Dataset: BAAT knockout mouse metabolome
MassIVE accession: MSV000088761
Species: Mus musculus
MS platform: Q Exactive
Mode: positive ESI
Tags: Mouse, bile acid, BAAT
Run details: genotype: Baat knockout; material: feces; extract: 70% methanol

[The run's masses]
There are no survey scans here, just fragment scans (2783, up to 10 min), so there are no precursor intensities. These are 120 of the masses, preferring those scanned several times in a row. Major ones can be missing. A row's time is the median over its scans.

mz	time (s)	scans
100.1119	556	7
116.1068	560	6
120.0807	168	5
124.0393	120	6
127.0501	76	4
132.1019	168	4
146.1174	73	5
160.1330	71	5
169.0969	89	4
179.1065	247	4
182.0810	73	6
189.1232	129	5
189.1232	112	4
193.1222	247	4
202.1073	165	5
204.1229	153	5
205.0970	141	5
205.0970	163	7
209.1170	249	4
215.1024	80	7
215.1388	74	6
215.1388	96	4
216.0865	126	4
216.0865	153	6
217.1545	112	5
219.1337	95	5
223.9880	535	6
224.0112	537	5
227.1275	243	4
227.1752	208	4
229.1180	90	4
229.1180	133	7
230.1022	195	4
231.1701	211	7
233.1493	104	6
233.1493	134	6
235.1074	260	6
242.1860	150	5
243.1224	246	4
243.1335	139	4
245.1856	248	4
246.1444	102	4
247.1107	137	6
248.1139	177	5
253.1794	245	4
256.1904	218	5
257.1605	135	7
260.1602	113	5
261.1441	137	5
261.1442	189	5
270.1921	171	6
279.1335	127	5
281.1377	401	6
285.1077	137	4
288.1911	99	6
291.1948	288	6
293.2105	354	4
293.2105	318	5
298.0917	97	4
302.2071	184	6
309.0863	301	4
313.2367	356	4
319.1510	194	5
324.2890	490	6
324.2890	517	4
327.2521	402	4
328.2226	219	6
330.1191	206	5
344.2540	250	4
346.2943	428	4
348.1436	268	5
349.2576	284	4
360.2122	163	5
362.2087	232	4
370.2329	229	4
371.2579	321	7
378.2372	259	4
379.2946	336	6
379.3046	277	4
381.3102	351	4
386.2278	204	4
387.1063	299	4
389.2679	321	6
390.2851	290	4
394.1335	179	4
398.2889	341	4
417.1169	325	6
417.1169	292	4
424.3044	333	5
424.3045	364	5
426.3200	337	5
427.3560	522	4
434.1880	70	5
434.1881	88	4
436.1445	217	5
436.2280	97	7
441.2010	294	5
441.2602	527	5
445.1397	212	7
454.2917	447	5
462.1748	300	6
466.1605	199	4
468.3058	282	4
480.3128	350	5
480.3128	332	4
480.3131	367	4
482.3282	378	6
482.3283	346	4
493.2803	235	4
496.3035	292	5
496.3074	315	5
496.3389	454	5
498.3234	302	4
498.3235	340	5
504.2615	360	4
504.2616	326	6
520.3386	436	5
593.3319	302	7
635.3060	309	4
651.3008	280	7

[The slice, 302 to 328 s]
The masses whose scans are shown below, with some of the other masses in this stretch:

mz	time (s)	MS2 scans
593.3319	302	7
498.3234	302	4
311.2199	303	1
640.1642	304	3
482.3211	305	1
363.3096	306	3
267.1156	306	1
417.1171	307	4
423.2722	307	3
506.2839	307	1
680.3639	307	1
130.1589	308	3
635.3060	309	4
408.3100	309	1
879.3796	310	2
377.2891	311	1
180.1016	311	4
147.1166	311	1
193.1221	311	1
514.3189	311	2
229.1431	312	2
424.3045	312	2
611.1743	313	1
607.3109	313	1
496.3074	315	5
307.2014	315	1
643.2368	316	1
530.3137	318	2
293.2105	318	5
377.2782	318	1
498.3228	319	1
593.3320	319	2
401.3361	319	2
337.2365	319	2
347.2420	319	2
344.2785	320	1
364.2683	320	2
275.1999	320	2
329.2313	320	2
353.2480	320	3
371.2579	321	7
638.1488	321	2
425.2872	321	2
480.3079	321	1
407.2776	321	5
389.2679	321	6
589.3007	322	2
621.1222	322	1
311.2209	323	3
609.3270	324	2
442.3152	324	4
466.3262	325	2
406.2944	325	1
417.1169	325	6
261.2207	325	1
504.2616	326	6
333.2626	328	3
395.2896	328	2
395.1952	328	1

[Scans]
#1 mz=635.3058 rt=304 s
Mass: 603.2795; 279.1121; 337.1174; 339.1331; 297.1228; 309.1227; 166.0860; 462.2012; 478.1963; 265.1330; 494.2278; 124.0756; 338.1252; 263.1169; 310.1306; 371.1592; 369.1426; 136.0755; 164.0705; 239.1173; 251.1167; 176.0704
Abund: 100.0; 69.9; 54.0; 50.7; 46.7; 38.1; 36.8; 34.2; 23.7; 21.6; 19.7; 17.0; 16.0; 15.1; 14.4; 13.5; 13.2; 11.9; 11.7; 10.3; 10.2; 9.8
Ion C34H43N4O8+, likely [M+H]+ of C34H42N4O8; structure open. Likely class: Tetrapyrroles and derivatives.
Peaks:
- m/z 124.0756 C7H10NO+
- m/z 136.0755 C8H10NO+
- m/z 164.0705 C9H10NO2+
- m/z 166.0860 C9H12NO2+
- m/z 176.0704 C10H10NO2+
- m/z 239.1173 C15H15N2O+
- m/z 251.1167 C16H15N2O+
- m/z 263.1169 C17H15N2O+
- m/z 265.1330 C17H17N2O+
- m/z 279.1121 C17H15N2O2+
- m/z 297.1228 C17H17N2O3+
- m/z 309.1227 C18H17N2O3+
- m/z 310.1306 C18H18N2O3+•
- m/z 337.1174 C19H17N2O4+
- m/z 338.1252 C19H18N2O4+•
- m/z 339.1331 C19H19N2O4+
- m/z 369.1426 C20H21N2O5+
- m/z 371.1592 C20H23N2O5+
- m/z 462.2012 C26H28N3O5+
- m/z 478.1963 C26H28N3O6+
- m/z 494.2278 C27H32N3O6+
- m/z 603.2795 C33H39N4O7+ (loss of CH4O)
Possible structures for C34H42N4O8 [M+H]+ (probability):
- 0.07 CCC1=C(C)C(=O)NC1Cc1[nH]c2c(c1C)C(=O)C(C(=O)OC)C2c1[nH]c(CC2NC(=O)C(CCO)=C2C)c(C)c1CCC(=O)O (in silico)
- 0.03 C=CC1=C(C)C(Cc2[nH]c(C3c4[nH]c(CC5NC(=O)C(C)C5CCO)c(C)c4C(=O)C3C(=O)OC)c(CCC(=O)O)c2C)NC1=O (in silico)
- 0.90 other

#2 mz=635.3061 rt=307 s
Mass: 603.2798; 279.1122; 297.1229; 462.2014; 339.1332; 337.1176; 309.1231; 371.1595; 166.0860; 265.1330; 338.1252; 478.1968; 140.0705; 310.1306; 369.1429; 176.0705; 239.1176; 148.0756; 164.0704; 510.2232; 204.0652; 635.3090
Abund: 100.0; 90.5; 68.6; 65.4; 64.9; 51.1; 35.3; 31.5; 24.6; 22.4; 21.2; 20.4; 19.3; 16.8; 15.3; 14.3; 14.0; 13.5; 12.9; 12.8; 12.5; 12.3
Ion C34H43N4O8+, likely [M+H]+ of C34H42N4O8; structure open. Likely class: Tetrapyrroles and derivatives.
Peaks:
- m/z 140.0705 C7H10NO2+
- m/z 148.0756 C9H10NO+
- m/z 164.0704 C9H10NO2+
- m/z 166.0860 C9H12NO2+
- m/z 176.0705 C10H10NO2+
- m/z 204.0652 C11H10NO3+
- m/z 239.1176 C15H15N2O+
- m/z 265.1330 C17H17N2O+
- m/z 279.1122 C17H15N2O2+
- m/z 297.1229 C17H17N2O3+
- m/z 309.1231 C18H17N2O3+
- m/z 310.1306 C18H18N2O3+•
- m/z 337.1176 C19H17N2O4+
- m/z 338.1252 C19H18N2O4+•
- m/z 339.1332 C19H19N2O4+
- m/z 369.1429 C20H21N2O5+
- m/z 371.1595 C20H23N2O5+
- m/z 462.2014 C26H28N3O5+
- m/z 478.1968 C26H28N3O6+
- m/z 510.2232 C27H32N3O7+
- m/z 603.2798 C33H39N4O7+ (loss of CH4O)
- m/z 635.3090 C34H43N4O8+ precursor
Possible structures for C34H42N4O8 [M+H]+ (probability):
- 0.07 CCC1=C(C)C(=O)NC1Cc1[nH]c2c(c1C)C(=O)C(C(=O)OC)C2c1[nH]c(CC2NC(=O)C(CCO)=C2C)c(C)c1CCC(=O)O (in silico)
- 0.03 C=CC1=C(C)C(Cc2[nH]c(C3c4[nH]c(CC5NC(=O)C(C)C5CCO)c(C)c4C(=O)C3C(=O)OC)c(CCC(=O)O)c2C)NC1=O (in silico)
- 0.90 other

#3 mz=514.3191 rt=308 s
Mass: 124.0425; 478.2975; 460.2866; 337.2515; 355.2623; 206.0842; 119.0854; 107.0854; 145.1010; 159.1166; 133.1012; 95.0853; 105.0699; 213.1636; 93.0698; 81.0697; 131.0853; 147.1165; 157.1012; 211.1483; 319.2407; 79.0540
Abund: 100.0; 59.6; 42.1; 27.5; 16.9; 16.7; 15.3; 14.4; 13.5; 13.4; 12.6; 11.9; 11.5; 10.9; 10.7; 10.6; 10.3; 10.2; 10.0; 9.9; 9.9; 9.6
Ion C27H48NO6S+, likely [M+H]+ of C27H47NO6S; structure open. Likely class: Steroids and steroid derivatives.
Peaks:
- m/z 79.0540 C6H7+
- m/z 81.0697 C6H9+
- m/z 93.0698 C7H9+
- m/z 95.0853 C7H11+
- m/z 105.0699 C8H9+
- m/z 107.0854 C8H11+
- m/z 119.0854 C9H11+
- m/z 124.0425 C3H10NO2S+
- m/z 131.0853 C10H11+
- m/z 133.1012 C10H13+
- m/z 145.1010 C11H13+
- m/z 147.1165 C11H15+
- m/z 157.1012 C12H13+
- m/z 159.1166 C12H15+
- m/z 206.0842 C8H16NO3S+
- m/z 211.1483 C16H19+
- m/z 213.1636 C16H21+
- m/z 319.2407 C24H31+
- m/z 337.2515 C24H33O+
- m/z 355.2623 C24H35O2+
- m/z 460.2866 C27H42NO3S+ (loss of 3 H2O)
- m/z 478.2975 C27H44NO4S+ (loss of 2 H2O)
Possible structures for C27H47NO6S [M+H]+ (probability):
- 0.45 CC(CCC(=O)NCCS(C)(=O)=O)C1CCC2C3C(O)CC4CC(O)CCC4(C)C3CC(O)C12C
- 0.04 CC(CCC(=O)NCCS(C)(=O)=O)C1CCC2C3C(O)C(O)C4CC(O)CCC4(C)C3CCC12C (in silico)
- 0.51 other

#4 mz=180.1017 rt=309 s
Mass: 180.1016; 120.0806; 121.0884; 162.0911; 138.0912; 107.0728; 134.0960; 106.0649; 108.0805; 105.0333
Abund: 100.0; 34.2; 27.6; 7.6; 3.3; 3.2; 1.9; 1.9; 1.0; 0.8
Composition C10H14NO2+; not identified further. Likely class: Pyridines and derivatives. Possibly formed in the source.
Peaks:
- m/z 106.0649 C7H8N+ (loss of C3H6O2)
- m/z 120.0806 C8H10N+ (loss of C2H4O2)
- m/z 121.0884 C8H11N+•
- m/z 134.0960 C9H12N+ (loss of CH2O2)
- m/z 138.0912 C8H12NO+ (loss of C2H2O)
- m/z 162.0911 C10H12NO+ (loss of H2O)
- m/z 180.1016 C10H14NO2+ precursor

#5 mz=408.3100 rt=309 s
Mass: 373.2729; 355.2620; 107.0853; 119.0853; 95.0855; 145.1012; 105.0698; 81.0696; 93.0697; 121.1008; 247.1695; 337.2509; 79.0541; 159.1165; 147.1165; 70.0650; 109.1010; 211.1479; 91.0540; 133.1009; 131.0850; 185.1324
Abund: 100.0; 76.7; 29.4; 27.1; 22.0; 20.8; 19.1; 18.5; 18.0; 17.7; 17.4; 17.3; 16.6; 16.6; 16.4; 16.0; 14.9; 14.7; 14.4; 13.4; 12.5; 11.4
Composition C24H42NO4+; not identified further.
Peaks:
- m/z 79.0541 C6H7+
- m/z 81.0696 C6H9+
- m/z 91.0540 C7H7+
- m/z 93.0697 C7H9+
- m/z 95.0855 C7H11+
- m/z 105.0698 C8H9+
- m/z 107.0853 C8H11+
- m/z 109.1010 C8H13+
- m/z 119.0853 C9H11+
- m/z 121.1008 C9H13+
- m/z 131.0850 C10H11+
- m/z 133.1009 C10H13+
- m/z 145.1012 C11H13+
- m/z 147.1165 C11H15+
- m/z 159.1165 C12H15+
- m/z 185.1324 C14H17+
- m/z 211.1479 C16H19+
- m/z 247.1695 C16H23O2+
- m/z 337.2509 C24H33O+
- m/z 355.2620 C24H35O2+ (loss of 2 H2O + NH3)
- m/z 373.2729 C24H37O3+ (loss of H2O + NH3)

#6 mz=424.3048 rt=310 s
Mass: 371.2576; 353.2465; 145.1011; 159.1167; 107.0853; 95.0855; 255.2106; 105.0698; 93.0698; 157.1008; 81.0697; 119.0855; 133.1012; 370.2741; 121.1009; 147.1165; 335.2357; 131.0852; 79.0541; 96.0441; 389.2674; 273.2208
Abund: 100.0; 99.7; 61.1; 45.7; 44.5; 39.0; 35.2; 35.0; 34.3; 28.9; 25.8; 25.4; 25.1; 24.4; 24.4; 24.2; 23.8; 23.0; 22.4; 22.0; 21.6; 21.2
Composition C24H42NO5+; not identified further.
Peaks:
- m/z 79.0541 C6H7+
- m/z 81.0697 C6H9+
- m/z 93.0698 C7H9+
- m/z 95.0855 C7H11+
- m/z 105.0698 C8H9+
- m/z 107.0853 C8H11+
- m/z 119.0855 C9H11+
- m/z 121.1009 C9H13+
- m/z 131.0852 C10H11+
- m/z 133.1012 C10H13+
- m/z 145.1011 C11H13+
- m/z 147.1165 C11H15+
- m/z 157.1008 C12H13+
- m/z 159.1167 C12H15+
- m/z 273.2208 C19H29O+
- m/z 335.2357 C24H31O+
- m/z 353.2465 C24H33O2+
- m/z 370.2741 C24H36NO2+ (loss of 3 H2O)
- m/z 371.2576 C24H35O3+ (loss of 2 H2O + NH3)
- m/z 389.2674 C24H37O4+ (loss of H2O + NH3)

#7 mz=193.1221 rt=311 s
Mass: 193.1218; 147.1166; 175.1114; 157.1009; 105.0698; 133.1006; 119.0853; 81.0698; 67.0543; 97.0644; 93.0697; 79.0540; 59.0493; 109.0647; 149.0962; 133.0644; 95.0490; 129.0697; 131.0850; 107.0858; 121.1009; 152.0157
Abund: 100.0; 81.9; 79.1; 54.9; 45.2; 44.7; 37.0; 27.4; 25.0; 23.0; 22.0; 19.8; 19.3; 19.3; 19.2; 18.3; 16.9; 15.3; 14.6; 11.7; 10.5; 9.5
Composition C12H17O2+; not identified further.
Peaks:
- m/z 59.0493 C3H7O+
- m/z 67.0543 C5H7+
- m/z 79.0540 C6H7+
- m/z 81.0698 C6H9+
- m/z 93.0697 C7H9+
- m/z 95.0490 C6H7O+ (loss of C6H10O)
- m/z 97.0644 C6H9O+ (loss of C6H8O)
- m/z 105.0698 C8H9+ (loss of C4H8O2)
- m/z 107.0858 C8H11+ (loss of C4H6O2)
- m/z 109.0647 C7H9O+ (loss of C5H8O)
- m/z 119.0853 C9H11+ (loss of C3H6O2)
- m/z 121.1009 C9H13+ (loss of C3H4O2)
- m/z 129.0697 C10H9+
- m/z 131.0850 C10H11+ (loss of C2H6O2)
- m/z 133.0644 C9H9O+ (loss of C3H8O)
- m/z 133.1006 C10H13+ (loss of C2H4O2)
- m/z 147.1166 C11H15+ (loss of CH2O2)
- m/z 149.0962 C10H13O+ (loss of C2H4O)
- m/z 157.1009 C12H13+ (loss of 2 H2O)
- m/z 175.1114 C12H15O+ (loss of H2O)
- m/z 193.1218 C12H17O2+ precursor

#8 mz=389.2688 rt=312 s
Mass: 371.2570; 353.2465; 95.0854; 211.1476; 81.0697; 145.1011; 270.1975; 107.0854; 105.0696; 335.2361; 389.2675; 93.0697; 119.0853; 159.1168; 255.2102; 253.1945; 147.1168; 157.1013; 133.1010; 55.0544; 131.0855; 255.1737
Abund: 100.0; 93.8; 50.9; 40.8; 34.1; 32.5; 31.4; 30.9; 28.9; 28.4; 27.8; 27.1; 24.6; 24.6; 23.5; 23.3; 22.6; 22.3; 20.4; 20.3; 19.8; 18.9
Composition C24H37O4+; not identified further. Likely class: Steroids and steroid derivatives. Possibly formed in the source.
Peaks:
- m/z 55.0544 C4H7+
- m/z 81.0697 C6H9+
- m/z 93.0697 C7H9+
- m/z 95.0854 C7H11+
- m/z 105.0696 C8H9+
- m/z 107.0854 C8H11+
- m/z 119.0853 C9H11+
- m/z 131.0855 C10H11+
- m/z 133.1010 C10H13+
- m/z 145.1011 C11H13+
- m/z 147.1168 C11H15+
- m/z 157.1013 C12H13+
- m/z 159.1168 C12H15+
- m/z 211.1476 C16H19+
- m/z 253.1945 C19H25+
- m/z 255.1737 C18H23O+
- m/z 255.2102 C19H27+
- m/z 270.1975 C19H26O+•
- m/z 335.2361 C24H31O+ (loss of 3 H2O)
- m/z 353.2465 C24H33O2+ (loss of 2 H2O)
- m/z 371.2570 C24H35O3+ (loss of H2O)
- m/z 389.2675 C24H37O4+ precursor

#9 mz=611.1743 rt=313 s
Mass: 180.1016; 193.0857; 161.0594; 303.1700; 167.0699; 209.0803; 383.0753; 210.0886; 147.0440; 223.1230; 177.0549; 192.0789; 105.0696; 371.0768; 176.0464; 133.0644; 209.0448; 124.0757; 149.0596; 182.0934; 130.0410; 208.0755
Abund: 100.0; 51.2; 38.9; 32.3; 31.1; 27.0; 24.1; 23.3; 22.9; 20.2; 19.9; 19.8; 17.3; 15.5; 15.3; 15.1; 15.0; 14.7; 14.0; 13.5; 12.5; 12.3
By mass alone: 124.0757 C7H10NO+, 105.0696 C8H9+.

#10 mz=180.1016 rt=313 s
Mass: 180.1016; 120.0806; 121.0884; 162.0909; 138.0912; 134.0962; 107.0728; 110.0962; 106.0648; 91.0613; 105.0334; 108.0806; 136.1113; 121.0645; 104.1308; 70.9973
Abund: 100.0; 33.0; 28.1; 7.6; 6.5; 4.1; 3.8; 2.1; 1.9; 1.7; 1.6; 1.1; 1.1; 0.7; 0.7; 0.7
Composition C10H14NO2+; not identified further. Likely class: Pyridines and derivatives. Possibly formed in the source.
Peaks:
- m/z 105.0334 C7H5O+ (loss of C3H9NO)
- m/z 106.0648 C7H8N+ (loss of C3H6O2)
- m/z 107.0728 C7H9N+•
- m/z 110.0962 C7H12N+ (loss of C3H2O2)
- m/z 120.0806 C8H10N+ (loss of C2H4O2)
- m/z 121.0884 C8H11N+•
- m/z 134.0962 C9H12N+ (loss of CH2O2)
- m/z 138.0912 C8H12NO+ (loss of C2H2O)
- m/z 162.0909 C10H12NO+ (loss of H2O)
- m/z 180.1016 C10H14NO2+ precursor

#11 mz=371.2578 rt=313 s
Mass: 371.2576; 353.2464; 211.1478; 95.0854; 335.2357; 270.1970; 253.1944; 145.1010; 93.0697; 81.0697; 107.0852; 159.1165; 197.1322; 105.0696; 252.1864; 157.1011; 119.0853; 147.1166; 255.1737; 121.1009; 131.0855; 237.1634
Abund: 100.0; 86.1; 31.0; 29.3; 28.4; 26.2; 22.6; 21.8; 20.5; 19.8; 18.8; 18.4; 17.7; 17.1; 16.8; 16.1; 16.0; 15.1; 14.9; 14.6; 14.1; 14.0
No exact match. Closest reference: Gitoxigenin, CC12CCC(O)CC1CCC1C2CCC2(C)C(C3=CC(=O)OC3)C(O)CC12O ([M+H-H2O]+ 373.2373), shifted by -1.9793 (+CH2 -O). That gives C24H35O3+. The link is tentative.
Peaks:
- m/z 81.0697 C6H9+
- m/z 93.0697 C7H9+
- m/z 95.0854 C7H11+
- m/z 105.0696 C8H9+
- m/z 107.0852 C8H11+
- m/z 119.0853 C9H11+
- m/z 121.1009 C9H13+
- m/z 131.0855 C10H11+
- m/z 145.1010 C11H13+
- m/z 147.1166 C11H15+
- m/z 157.1011 C12H13+
- m/z 159.1165 C12H15+
- m/z 197.1322 C15H17+
- m/z 211.1478 C16H19+
- m/z 335.2357 C24H31O+ (loss of 2 H2O)
- m/z 353.2464 C24H33O2+ (loss of H2O)
- m/z 371.2576 C24H35O3+ precursor

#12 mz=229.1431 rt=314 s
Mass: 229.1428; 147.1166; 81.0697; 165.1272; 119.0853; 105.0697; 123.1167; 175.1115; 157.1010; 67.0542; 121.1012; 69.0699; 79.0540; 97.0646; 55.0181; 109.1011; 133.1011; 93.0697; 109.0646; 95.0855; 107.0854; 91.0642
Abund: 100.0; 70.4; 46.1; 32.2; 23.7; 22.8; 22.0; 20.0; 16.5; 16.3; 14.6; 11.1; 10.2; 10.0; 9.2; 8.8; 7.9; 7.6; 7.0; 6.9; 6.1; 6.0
[M+H]+ of FA 12:2;O2, C12H20O4; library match, given at the level the spectrum supports. The places of the oxygens and of any double bond are not determined.
Peaks:
- m/z 55.0181 C3H3O+
- m/z 67.0542 C5H7+
- m/z 69.0699 C5H9+
- m/z 79.0540 C6H7+
- m/z 81.0697 C6H9+
- m/z 93.0697 C7H9+
- m/z 95.0855 C7H11+
- m/z 97.0646 C6H9O+
- m/z 105.0697 C8H9+
- m/z 107.0854 C8H11+
- m/z 109.0646 C7H9O+
- m/z 109.1011 C8H13+
- m/z 119.0853 C9H11+
- m/z 121.1012 C9H13+
- m/z 123.1167 C9H15+
- m/z 133.1011 C10H13+
- m/z 147.1166 C11H15+
- m/z 157.1010 C12H13+
- m/z 165.1272 C11H17O+ (loss of CH2O2 + H2O)
- m/z 175.1115 C12H15O+ (loss of 3 H2O)
- m/z 229.1428 C12H21O4+ precursor

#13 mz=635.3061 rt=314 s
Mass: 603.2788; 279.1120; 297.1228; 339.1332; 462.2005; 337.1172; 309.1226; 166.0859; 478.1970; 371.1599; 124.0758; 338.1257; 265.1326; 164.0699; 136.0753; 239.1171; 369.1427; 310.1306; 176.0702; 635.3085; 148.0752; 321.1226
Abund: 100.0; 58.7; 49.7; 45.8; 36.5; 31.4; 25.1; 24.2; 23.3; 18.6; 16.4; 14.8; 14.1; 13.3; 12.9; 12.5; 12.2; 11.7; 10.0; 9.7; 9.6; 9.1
Ion C34H43N4O8+, likely [M+H]+ of C34H42N4O8; structure open. Likely class: Tetrapyrroles and derivatives.
Peaks:
- m/z 124.0758 C7H10NO+
- m/z 136.0753 C8H10NO+
- m/z 148.0752 C9H10NO+
- m/z 164.0699 C9H10NO2+
- m/z 166.0859 C9H12NO2+
- m/z 176.0702 C10H10NO2+
- m/z 239.1171 C15H15N2O+
- m/z 265.1326 C17H17N2O+
- m/z 279.1120 C17H15N2O2+
- m/z 297.1228 C17H17N2O3+
- m/z 309.1226 C18H17N2O3+
- m/z 310.1306 C18H18N2O3+•
- m/z 321.1226 C19H17N2O3+
- m/z 337.1172 C19H17N2O4+
- m/z 338.1257 C19H18N2O4+•
- m/z 339.1332 C19H19N2O4+
- m/z 369.1427 C20H21N2O5+
- m/z 371.1599 C20H23N2O5+
- m/z 462.2005 C26H28N3O5+
- m/z 478.1970 C26H28N3O6+
- m/z 603.2788 C33H39N4O7+ (loss of CH4O)
- m/z 635.3085 C34H43N4O8+ precursor
Possible structures for C34H42N4O8 [M+H]+ (probability):
- 0.07 CCC1=C(C)C(=O)NC1Cc1[nH]c2c(c1C)C(=O)C(C(=O)OC)C2c1[nH]c(CC2NC(=O)C(CCO)=C2C)c(C)c1CCC(=O)O (in silico)
- 0.03 C=CC1=C(C)C(Cc2[nH]c(C3c4[nH]c(CC5NC(=O)C(C)C5CCO)c(C)c4C(=O)C3C(=O)OC)c(CCC(=O)O)c2C)NC1=O (in silico)
- 0.90 other

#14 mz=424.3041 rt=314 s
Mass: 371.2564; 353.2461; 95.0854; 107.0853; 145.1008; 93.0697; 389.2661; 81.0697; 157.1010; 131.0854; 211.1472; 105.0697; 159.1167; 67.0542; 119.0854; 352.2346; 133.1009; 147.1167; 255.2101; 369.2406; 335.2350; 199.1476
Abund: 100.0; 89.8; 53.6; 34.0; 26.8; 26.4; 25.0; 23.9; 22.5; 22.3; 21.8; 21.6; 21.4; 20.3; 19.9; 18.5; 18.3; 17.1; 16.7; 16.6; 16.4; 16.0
C24H38O5, [M+NH4]+: 3-Dehydrocholic acid or an isomer (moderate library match). CC(CCC(=O)O)C1CCC2C3C(O)CC4CC(=O)CCC4(C)C3CC(O)C12C. Compound class: Lipids and lipid-like molecules / Steroids and steroid derivatives.
Peaks:
- m/z 67.0542 C5H7+
- m/z 81.0697 C6H9+
- m/z 93.0697 C7H9+
- m/z 95.0854 C7H11+
- m/z 105.0697 C8H9+
- m/z 107.0853 C8H11+
- m/z 119.0854 C9H11+
- m/z 131.0854 C10H11+
- m/z 133.1009 C10H13+
- m/z 145.1008 C11H13+
- m/z 147.1167 C11H15+
- m/z 157.1010 C12H13+
- m/z 159.1167 C12H15+
- m/z 199.1476 C15H19+
- m/z 211.1472 C16H19+
- m/z 353.2461 C24H33O2+
- m/z 371.2564 C24H35O3+ (loss of 2 H2O + NH3)

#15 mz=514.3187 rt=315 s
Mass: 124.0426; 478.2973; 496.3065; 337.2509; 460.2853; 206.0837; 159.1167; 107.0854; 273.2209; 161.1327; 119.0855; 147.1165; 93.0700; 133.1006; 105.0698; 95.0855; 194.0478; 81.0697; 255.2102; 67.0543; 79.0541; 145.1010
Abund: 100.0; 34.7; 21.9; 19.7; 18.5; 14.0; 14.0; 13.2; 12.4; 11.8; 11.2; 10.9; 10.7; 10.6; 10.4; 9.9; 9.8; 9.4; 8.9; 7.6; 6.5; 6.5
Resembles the [M+H]+ spectrum of (((3a,7a,22S)-3,7,22-trihydroxy-24-oxocholan-24-yl)amino)ethanesulfonic acid (CC(CC(O)C(=O)NCCS(=O)(=O)O)C1CCC2C3C(O)CC4CC(O)CCC4(C)C3CCC12C, m/z 516.2990); the precursor differs by +CH2 -O. That gives C27H47NO6S ([M+H]+). The formula is firmer than the structure.
Peaks:
- m/z 67.0543 C5H7+
- m/z 81.0697 C6H9+
- m/z 93.0700 C7H9+
- m/z 95.0855 C7H11+
- m/z 105.0698 C8H9+
- m/z 107.0854 C8H11+
- m/z 119.0855 C9H11+
- m/z 124.0426 C3H10NO2S+
- m/z 133.1006 C10H13+
- m/z 145.1010 C11H13+
- m/z 147.1165 C11H15+
- m/z 159.1167 C12H15+
- m/z 161.1327 C12H17+
- m/z 194.0478 C6H12NO4S+
- m/z 206.0837 C8H16NO3S+
- m/z 255.2102 C19H27+
- m/z 337.2509 C24H33O+

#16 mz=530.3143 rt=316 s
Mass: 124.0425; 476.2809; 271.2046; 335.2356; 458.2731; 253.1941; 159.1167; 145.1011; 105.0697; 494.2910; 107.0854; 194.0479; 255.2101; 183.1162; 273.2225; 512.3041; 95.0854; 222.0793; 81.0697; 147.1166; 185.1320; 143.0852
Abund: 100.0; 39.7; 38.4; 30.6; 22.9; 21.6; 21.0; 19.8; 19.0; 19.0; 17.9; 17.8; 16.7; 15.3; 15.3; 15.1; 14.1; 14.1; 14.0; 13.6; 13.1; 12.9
Ion C27H48NO7S+, likely [M+H]+ of C27H47NO7S; structure open. Likely class: Steroids and steroid derivatives.
Peaks:
- m/z 81.0697 C6H9+
- m/z 95.0854 C7H11+
- m/z 105.0697 C8H9+
- m/z 107.0854 C8H11+
- m/z 124.0425 C3H10NO2S+
- m/z 143.0852 C11H11+
- m/z 145.1011 C11H13+
- m/z 147.1166 C11H15+
- m/z 159.1167 C12H15+
- m/z 183.1162 C14H15+
- m/z 185.1320 C14H17+
- m/z 194.0479 C6H12NO4S+
- m/z 222.0793 C8H16NO4S+
- m/z 253.1941 C19H25+
- m/z 255.2101 C19H27+
- m/z 271.2046 C19H27O+
- m/z 335.2356 C24H31O+
- m/z 458.2731 C27H40NO3S+
- m/z 476.2809 C27H42NO4S+ (loss of 3 H2O)
- m/z 494.2910 C27H44NO5S+ (loss of 2 H2O)
- m/z 512.3041 C27H46NO6S+ (loss of H2O)

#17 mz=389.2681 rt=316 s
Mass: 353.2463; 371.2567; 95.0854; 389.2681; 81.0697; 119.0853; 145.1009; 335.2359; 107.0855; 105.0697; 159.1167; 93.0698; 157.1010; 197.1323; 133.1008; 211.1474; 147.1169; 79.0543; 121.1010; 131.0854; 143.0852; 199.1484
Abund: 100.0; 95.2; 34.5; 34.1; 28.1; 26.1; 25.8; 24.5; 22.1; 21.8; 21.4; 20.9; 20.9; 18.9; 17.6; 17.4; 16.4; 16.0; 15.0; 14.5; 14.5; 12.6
Composition C24H37O4+; not identified further. Likely class: Steroids and steroid derivatives. Possibly formed in the source.
Peaks:
- m/z 79.0543 C6H7+
- m/z 81.0697 C6H9+
- m/z 93.0698 C7H9+
- m/z 95.0854 C7H11+
- m/z 105.0697 C8H9+
- m/z 107.0855 C8H11+
- m/z 119.0853 C9H11+
- m/z 121.1010 C9H13+
- m/z 131.0854 C10H11+
- m/z 133.1008 C10H13+
- m/z 143.0852 C11H11+
- m/z 145.1009 C11H13+
- m/z 147.1169 C11H15+
- m/z 157.1010 C12H13+
- m/z 159.1167 C12H15+
- m/z 197.1323 C15H17+
- m/z 199.1484 C15H19+
- m/z 211.1474 C16H19+
- m/z 335.2359 C24H31O+ (loss of 3 H2O)
- m/z 353.2463 C24H33O2+ (loss of 2 H2O)
- m/z 371.2567 C24H35O3+ (loss of H2O)
- m/z 389.2681 C24H37O4+ precursor

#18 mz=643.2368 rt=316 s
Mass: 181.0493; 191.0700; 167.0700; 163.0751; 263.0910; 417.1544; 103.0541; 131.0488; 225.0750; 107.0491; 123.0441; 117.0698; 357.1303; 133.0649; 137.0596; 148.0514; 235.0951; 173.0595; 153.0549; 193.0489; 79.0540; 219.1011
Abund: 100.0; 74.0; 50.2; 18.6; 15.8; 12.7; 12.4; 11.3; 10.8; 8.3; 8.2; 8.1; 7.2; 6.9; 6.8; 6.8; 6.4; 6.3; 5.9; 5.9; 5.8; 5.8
[M+H]+ of C33H38O13. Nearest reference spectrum HDPP-syringaresinol, COc1cc(C(=O)C(CO)Oc2c(OC)cc(C3OCC4C(c5cc(OC)c(O)c(OC)c5)OCC34)cc2OC)cc(OC)c1O; the fit is partial, so an isomer is as likely.
Peaks:
- m/z 103.0541 C8H7+
- m/z 107.0491 C7H7O+
- m/z 123.0441 C7H7O2+
- m/z 131.0488 C9H7O+
- m/z 133.0649 C9H9O+
- m/z 137.0596 C8H9O2+
- m/z 153.0549 C8H9O3+
- m/z 163.0751 C10H11O2+
- m/z 167.0700 C9H11O3+
- m/z 173.0595 C11H9O2+
- m/z 181.0493 C9H9O4+
- m/z 191.0700 C11H11O3+
- m/z 219.1011 C13H15O3+
- m/z 225.0750 C11H13O5+
- m/z 263.0910 C14H15O5+
- m/z 417.1544 C22H25O8+

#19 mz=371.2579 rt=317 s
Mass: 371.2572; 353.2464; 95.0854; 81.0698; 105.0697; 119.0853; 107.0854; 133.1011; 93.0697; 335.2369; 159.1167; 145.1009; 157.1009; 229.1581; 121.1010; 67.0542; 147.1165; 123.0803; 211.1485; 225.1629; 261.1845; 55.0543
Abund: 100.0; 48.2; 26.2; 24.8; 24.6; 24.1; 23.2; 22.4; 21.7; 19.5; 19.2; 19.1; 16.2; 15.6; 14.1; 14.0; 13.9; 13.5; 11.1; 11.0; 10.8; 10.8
Composition C24H35O3+; not identified further. Likely class: Steroids and steroid derivatives. Possibly formed in the source.
Peaks:
- m/z 55.0543 C4H7+
- m/z 67.0542 C5H7+
- m/z 81.0698 C6H9+
- m/z 93.0697 C7H9+
- m/z 95.0854 C7H11+
- m/z 105.0697 C8H9+
- m/z 107.0854 C8H11+
- m/z 119.0853 C9H11+
- m/z 121.1010 C9H13+
- m/z 123.0803 C8H11O+
- m/z 133.1011 C10H13+
- m/z 145.1009 C11H13+
- m/z 147.1165 C11H15+
- m/z 157.1009 C12H13+
- m/z 159.1167 C12H15+
- m/z 211.1485 C16H19+
- m/z 225.1629 C17H21+
- m/z 229.1581 C16H21O+
- m/z 261.1845 C17H25O2+
- m/z 335.2369 C24H31O+ (loss of 2 H2O)
- m/z 353.2464 C24H33O2+ (loss of H2O)
- m/z 371.2572 C24H35O3+ precursor

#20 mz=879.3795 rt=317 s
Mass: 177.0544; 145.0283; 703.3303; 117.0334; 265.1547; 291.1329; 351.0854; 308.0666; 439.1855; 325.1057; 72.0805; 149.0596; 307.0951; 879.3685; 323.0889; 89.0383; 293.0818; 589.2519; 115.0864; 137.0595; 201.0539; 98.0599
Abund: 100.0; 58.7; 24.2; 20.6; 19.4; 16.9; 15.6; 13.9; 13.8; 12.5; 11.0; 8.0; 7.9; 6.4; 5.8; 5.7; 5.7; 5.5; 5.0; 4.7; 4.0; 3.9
Ion C48H55N4O12+, likely [M+H]+ of C48H54N4O12; structure open.
Peaks:
- m/z 72.0805 C4H10N+
- m/z 89.0383 C7H5+
- m/z 115.0864 C5H11N2O+
- m/z 117.0334 C8H5O+
- m/z 137.0595 C8H9O2+
- m/z 145.0283 C9H5O2+
- m/z 149.0596 C9H9O2+
- m/z 177.0544 C10H9O3+
- m/z 265.1547 C14H21N2O3+
- m/z 291.1329 C15H19N2O4+
- m/z 307.0951 C19H15O4+
- m/z 308.0666 C16H10N3O4+
- m/z 325.1057 C19H17O5+
- m/z 351.0854 C20H15O6+
- m/z 439.1855 C24H27N2O6+
- m/z 589.2519 C33H37N2O8+
Possible structures for C48H54N4O12 [M+H]+ (probability):
- 0.14 COc1cc(C=CC(=O)NCCCCNC(=O)C=Cc2cc(OC)c3c(c2)C(C(=O)NCCCCNC(=O)C=Cc2ccc(O)c(OC)c2)C(c2ccc(O)c(OC)c2)O3)ccc1O (in silico)
- 0.86 other

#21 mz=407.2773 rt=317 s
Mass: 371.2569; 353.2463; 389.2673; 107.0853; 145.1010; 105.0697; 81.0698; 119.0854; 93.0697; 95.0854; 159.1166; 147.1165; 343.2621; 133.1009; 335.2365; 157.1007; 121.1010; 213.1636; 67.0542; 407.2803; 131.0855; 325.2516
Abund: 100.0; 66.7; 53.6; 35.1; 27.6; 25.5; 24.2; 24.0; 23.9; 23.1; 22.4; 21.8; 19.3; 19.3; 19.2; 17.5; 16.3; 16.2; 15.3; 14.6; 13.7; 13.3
Ion C24H39O5+, likely [M+H]+ of C24H38O5; structure open.
Peaks:
- m/z 67.0542 C5H7+
- m/z 81.0698 C6H9+
- m/z 93.0697 C7H9+
- m/z 95.0854 C7H11+
- m/z 105.0697 C8H9+
- m/z 107.0853 C8H11+
- m/z 119.0854 C9H11+
- m/z 121.1010 C9H13+
- m/z 131.0855 C10H11+
- m/z 133.1009 C10H13+
- m/z 145.1010 C11H13+
- m/z 147.1165 C11H15+
- m/z 157.1007 C12H13+
- m/z 159.1166 C12H15+
- m/z 213.1636 C16H21+
- m/z 325.2516 C23H33O+
- m/z 335.2365 C24H31O+
- m/z 343.2621 C23H35O2+ (loss of CH2O2 + H2O)
- m/z 353.2463 C24H33O2+ (loss of 3 H2O)
- m/z 371.2569 C24H35O3+ (loss of 2 H2O)
- m/z 389.2673 C24H37O4+ (loss of H2O)
- m/z 407.2803 C24H39O5+ precursor
Possible structures for C24H38O5 [M+H]+ (probability):
- 0.10 3alpha,12beta-Dihydroxy-11-oxo-5beta-cholan-24-oic Acid, CC(CCC(=O)O)C1CCC2C3CCC4CC(O)CCC4(C)C3C(=O)C(O)C12C
- 0.04 CC1CC(=O)C(C)(CCC(=O)O)C2CCC3(C)C(C(C)CCC(=O)O)CCC3C12
- 0.03 CC(CCC(=O)O)C1CCC2C3CCC4CC(=O)C(O)(O)CC4(C)C3CCC12C
- 0.83 other

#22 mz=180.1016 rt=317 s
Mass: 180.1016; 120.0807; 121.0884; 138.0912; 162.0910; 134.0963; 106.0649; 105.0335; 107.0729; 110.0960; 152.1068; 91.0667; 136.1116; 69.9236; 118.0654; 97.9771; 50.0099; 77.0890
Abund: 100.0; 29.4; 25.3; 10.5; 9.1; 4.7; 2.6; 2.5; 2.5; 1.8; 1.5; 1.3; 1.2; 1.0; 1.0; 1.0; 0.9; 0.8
Composition C10H14NO2+; not identified further. Likely class: Pyridines and derivatives. Possibly formed in the source.
Peaks:
- m/z 105.0335 C7H5O+ (loss of C3H9NO)
- m/z 106.0649 C7H8N+ (loss of C3H6O2)
- m/z 110.0960 C7H12N+ (loss of C3H2O2)
- m/z 120.0807 C8H10N+ (loss of C2H4O2)
- m/z 121.0884 C8H11N+•
- m/z 134.0963 C9H12N+ (loss of CH2O2)
- m/z 136.1116 C9H14N+ (loss of CO2)
- m/z 138.0912 C8H12NO+ (loss of C2H2O)
- m/z 152.1068 C9H14NO+ (loss of CO)
- m/z 162.0910 C10H12NO+ (loss of H2O)
- m/z 180.1016 C10H14NO2+ precursor

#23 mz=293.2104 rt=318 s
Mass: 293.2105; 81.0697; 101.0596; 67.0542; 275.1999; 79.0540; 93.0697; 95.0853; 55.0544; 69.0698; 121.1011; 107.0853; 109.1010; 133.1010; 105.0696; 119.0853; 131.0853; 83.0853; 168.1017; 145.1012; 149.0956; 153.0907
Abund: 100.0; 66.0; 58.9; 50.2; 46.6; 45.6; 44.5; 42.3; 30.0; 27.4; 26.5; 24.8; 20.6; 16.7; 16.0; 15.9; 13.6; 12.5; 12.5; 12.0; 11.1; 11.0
Composition C18H29O3+; not identified further. Likely class: Fatty Acyls.
Peaks:
- m/z 55.0544 C4H7+
- m/z 67.0542 C5H7+
- m/z 69.0698 C5H9+
- m/z 79.0540 C6H7+
- m/z 81.0697 C6H9+
- m/z 83.0853 C6H11+
- m/z 93.0697 C7H9+
- m/z 95.0853 C7H11+
- m/z 101.0596 C5H9O2+
- m/z 105.0696 C8H9+
- m/z 107.0853 C8H11+
- m/z 109.1010 C8H13+
- m/z 119.0853 C9H11+
- m/z 121.1011 C9H13+
- m/z 131.0853 C10H11+
- m/z 133.1010 C10H13+
- m/z 145.1012 C11H13+
- m/z 149.0956 C10H13O+
- m/z 153.0907 C9H13O2+
- m/z 275.1999 C18H27O2+ (loss of H2O)
- m/z 293.2105 C18H29O3+ precursor

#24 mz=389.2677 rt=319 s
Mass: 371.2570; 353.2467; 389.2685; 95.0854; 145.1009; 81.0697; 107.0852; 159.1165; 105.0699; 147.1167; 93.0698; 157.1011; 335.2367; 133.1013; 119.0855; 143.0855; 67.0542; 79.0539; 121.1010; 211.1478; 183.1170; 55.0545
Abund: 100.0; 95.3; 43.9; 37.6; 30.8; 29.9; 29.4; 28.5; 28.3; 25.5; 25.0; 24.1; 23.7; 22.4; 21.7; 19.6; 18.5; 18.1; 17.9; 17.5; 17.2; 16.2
Comes out with scan 21, and together they fit one molecule, C24H38O5, as [M+H]+ there and [M+H-H2O]+ here. So this ion is probably C24H37O4+.
Peaks:
- m/z 55.0545 C4H7+
- m/z 67.0542 C5H7+
- m/z 79.0539 C6H7+
- m/z 81.0697 C6H9+
- m/z 93.0698 C7H9+
- m/z 95.0854 C7H11+
- m/z 105.0699 C8H9+
- m/z 107.0852 C8H11+
- m/z 119.0855 C9H11+
- m/z 121.1010 C9H13+
- m/z 133.1013 C10H13+
- m/z 143.0855 C11H11+
- m/z 145.1009 C11H13+
- m/z 147.1167 C11H15+
- m/z 157.1011 C12H13+
- m/z 159.1165 C12H15+
- m/z 183.1170 C14H15+
- m/z 211.1478 C16H19+
- m/z 335.2367 C24H31O+ (loss of 3 H2O)
- m/z 353.2467 C24H33O2+ (loss of 2 H2O)
- m/z 371.2570 C24H35O3+ (loss of H2O)
- m/z 389.2685 C24H37O4+ precursor

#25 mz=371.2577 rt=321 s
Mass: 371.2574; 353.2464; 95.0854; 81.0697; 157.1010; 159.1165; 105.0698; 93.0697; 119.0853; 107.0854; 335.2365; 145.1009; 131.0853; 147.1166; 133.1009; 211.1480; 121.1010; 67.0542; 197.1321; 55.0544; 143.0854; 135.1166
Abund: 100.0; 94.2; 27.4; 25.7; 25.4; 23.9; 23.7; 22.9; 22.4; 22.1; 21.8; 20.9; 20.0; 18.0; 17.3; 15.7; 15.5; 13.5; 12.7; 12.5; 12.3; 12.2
Comes out with scan 21, and together they fit one molecule, C24H38O5, as [M+H]+ there and [M+H-2H2O]+ here. So this ion is probably C24H35O3+.
Peaks:
- m/z 67.0542 C5H7+
- m/z 81.0697 C6H9+
- m/z 93.0697 C7H9+
- m/z 95.0854 C7H11+
- m/z 105.0698 C8H9+
- m/z 107.0854 C8H11+
- m/z 119.0853 C9H11+
- m/z 121.1010 C9H13+
- m/z 131.0853 C10H11+
- m/z 133.1009 C10H13+
- m/z 135.1166 C10H15+
- m/z 143.0854 C11H11+
- m/z 145.1009 C11H13+
- m/z 147.1166 C11H15+
- m/z 157.1010 C12H13+
- m/z 159.1165 C12H15+
- m/z 197.1321 C15H17+
- m/z 211.1480 C16H19+
- m/z 335.2365 C24H31O+ (loss of 2 H2O)
- m/z 353.2464 C24H33O2+ (loss of H2O)
- m/z 371.2574 C24H35O3+ precursor

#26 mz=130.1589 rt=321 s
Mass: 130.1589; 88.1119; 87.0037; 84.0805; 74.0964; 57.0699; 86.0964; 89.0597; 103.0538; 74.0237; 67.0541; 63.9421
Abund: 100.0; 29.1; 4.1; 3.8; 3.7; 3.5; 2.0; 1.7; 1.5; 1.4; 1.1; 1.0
Composition C8H20N+; not identified further. Likely class: Organonitrogen compounds.
Peaks:
- m/z 57.0699 C4H9+ (loss of C4H11N)
- m/z 74.0964 C4H12N+ (loss of C4H8)
- m/z 86.0964 C5H12N+ (loss of C3H8)
- m/z 88.1119 C5H14N+ (loss of C3H6)
- m/z 130.1589 C8H20N+ precursor

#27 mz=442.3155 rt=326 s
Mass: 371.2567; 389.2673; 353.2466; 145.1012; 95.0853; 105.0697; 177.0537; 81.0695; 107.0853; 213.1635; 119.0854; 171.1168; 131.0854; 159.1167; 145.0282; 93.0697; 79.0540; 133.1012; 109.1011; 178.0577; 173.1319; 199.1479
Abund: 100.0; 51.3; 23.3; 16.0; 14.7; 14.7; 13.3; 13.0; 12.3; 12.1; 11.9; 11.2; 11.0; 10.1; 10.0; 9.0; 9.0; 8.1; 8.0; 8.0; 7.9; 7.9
[M+NH4]+ of C24H40O6; a weak lead is alpha-Phocaecholic acid, CC(CC(O)C(=O)O)C1CCC2C3C(O)CC4CC(O)CCC4(C)C3CC(O)C12C or something close to it. Likely class: Steroids and steroid derivatives.
Peaks:
- m/z 79.0540 C6H7+
- m/z 81.0695 C6H9+
- m/z 93.0697 C7H9+
- m/z 95.0853 C7H11+
- m/z 105.0697 C8H9+
- m/z 107.0853 C8H11+
- m/z 109.1011 C8H13+
- m/z 119.0854 C9H11+
- m/z 131.0854 C10H11+
- m/z 133.1012 C10H13+
- m/z 145.0282 C9H5O2+
- m/z 145.1012 C11H13+
- m/z 159.1167 C12H15+
- m/z 171.1168 C13H15+
- m/z 173.1319 C13H17+
- m/z 177.0537 C10H9O3+
- m/z 199.1479 C15H19+
- m/z 213.1635 C16H21+
- m/z 353.2466 C24H33O2+
- m/z 371.2567 C24H35O3+
- m/z 389.2673 C24H37O4+ (loss of 2 H2O + NH3)
Possible structures for C24H40O6 [M+NH4]+ (probability):
- 0.30 alpha-Phocaecholic acid, CC(CC(O)C(=O)O)C1CCC2C3C(O)CC4CC(O)CCC4(C)C3CC(O)C12C
- 0.11 CC(CC(O)C(=O)O)C1CC(O)C2C3C(O)CC4CC(O)CCC4(C)C3CCC12C
- 0.08 1b,3a,7b-Trihydroxy-5b-cholanoic acid, CC12CCC3C(C(O)CC4CC(O)CC(O)C43C)C1CCC2C(O)CCCC(=O)O
- 0.04 CC(CCC(=O)O)C1CCC2C3C(O)CC4CC(O)CCC4(CO)C3CC(O)C12C
- 0.03 CC(CCC(=O)O)C1(O)CCC2C3C(O)CC4CC(O)CCC4(C)C3CC(O)C21C
- 0.44 other

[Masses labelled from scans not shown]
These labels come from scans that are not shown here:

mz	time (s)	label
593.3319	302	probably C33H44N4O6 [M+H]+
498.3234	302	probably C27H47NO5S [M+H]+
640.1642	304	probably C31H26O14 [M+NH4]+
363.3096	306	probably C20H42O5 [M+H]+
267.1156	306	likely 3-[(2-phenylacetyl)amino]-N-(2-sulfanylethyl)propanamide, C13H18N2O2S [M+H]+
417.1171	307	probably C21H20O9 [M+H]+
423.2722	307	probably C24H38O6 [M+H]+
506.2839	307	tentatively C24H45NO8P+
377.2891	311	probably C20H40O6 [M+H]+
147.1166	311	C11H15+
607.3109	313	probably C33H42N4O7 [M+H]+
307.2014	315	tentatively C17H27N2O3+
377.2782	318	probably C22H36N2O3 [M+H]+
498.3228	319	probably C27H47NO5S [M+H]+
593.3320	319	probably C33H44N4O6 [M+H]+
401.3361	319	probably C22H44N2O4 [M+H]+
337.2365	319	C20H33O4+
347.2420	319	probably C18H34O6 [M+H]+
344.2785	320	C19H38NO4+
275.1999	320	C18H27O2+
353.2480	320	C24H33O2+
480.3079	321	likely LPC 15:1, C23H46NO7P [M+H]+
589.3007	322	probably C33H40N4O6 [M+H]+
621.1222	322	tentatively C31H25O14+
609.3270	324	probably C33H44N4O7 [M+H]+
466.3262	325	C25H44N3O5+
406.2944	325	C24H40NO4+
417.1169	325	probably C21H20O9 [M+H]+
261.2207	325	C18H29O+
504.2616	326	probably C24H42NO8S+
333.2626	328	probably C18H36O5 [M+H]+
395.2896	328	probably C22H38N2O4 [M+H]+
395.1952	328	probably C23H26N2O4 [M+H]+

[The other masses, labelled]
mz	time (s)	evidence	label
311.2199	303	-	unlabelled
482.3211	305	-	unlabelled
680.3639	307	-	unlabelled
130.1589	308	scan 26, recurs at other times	C8H20N+ (perhaps background, or a peak's tail)
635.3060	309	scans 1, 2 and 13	probably C34H42N4O8 [M+H]+
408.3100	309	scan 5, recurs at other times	C24H42NO4+ (perhaps background, or a peak's tail)
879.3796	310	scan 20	probably C48H54N4O12 [M+H]+
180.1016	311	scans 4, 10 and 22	C10H14NO2+
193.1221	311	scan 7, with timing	probably [M+H-2H2O]+ of the molecule that gives 229.1431 (putatively FA 12:2;O2)
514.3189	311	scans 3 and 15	probably C27H47NO6S [M+H]+
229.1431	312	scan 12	putatively FA 12:2;O2, C12H20O4 [M+H]+
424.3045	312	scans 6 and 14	tentatively 3-Dehydrocholic acid or an isomer, C24H38O5 [M+NH4]+
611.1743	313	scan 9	unlabelled
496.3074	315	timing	probably [M+H-H2O]+ of the molecule that gives 514.3189 (C27H47NO6S)
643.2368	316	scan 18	tentatively HDPP-syringaresinol or an isomer, C33H38O13 [M+H]+
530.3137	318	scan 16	probably C27H47NO7S [M+H]+
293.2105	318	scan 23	C18H29O3+
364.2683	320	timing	probably [M+NH4]+ of the molecule that gives 347.2420 (C18H34O6)
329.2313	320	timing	probably [M+H-H2O]+ of the molecule that gives 347.2420 (C18H34O6)
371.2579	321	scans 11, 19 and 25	C24H35O3+
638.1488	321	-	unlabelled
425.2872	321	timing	probably [M+H]+ of the molecule that gives 442.3152 (tentatively alpha-Phocaecholic acid or an isomer)
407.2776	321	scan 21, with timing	probably [M+H-H2O]+ of the molecule that gives 442.3152 (tentatively alpha-Phocaecholic acid or an isomer)
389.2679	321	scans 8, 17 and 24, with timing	probably [M+H-2H2O]+ of the molecule that gives 442.3152 (tentatively alpha-Phocaecholic acid or an isomer)
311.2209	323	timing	probably [M+H-2H2O]+ of the molecule that gives 347.2420 (C18H34O6)
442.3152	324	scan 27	tentatively alpha-Phocaecholic acid or an isomer, C24H40O6 [M+NH4]+

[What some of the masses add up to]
- At 311 s, 2 masses probably come from one molecule, C27H47NO6S: 514.3189 [M+H]+ and 496.3074 [M+H-H2O]+.
- At 312 s, 2 masses probably come from one molecule, putatively FA 12:2;O2 (C12H20O4): 229.1431 [M+H]+ and 193.1221 [M+H-2H2O]+.
- At 319 s, 4 masses probably come from one molecule, C18H34O6: 347.2420 [M+H]+, 364.2683 [M+NH4]+, 329.2313 [M+H-H2O]+ and 311.2209 [M+H-2H2O]+.
- At 324 s, 4 masses probably come from one molecule, tentatively alpha-Phocaecholic acid or an isomer (C24H40O6): 442.3152 [M+NH4]+, 425.2872 [M+H]+, 407.2776 [M+H-H2O]+ and 389.2679 [M+H-2H2O]+.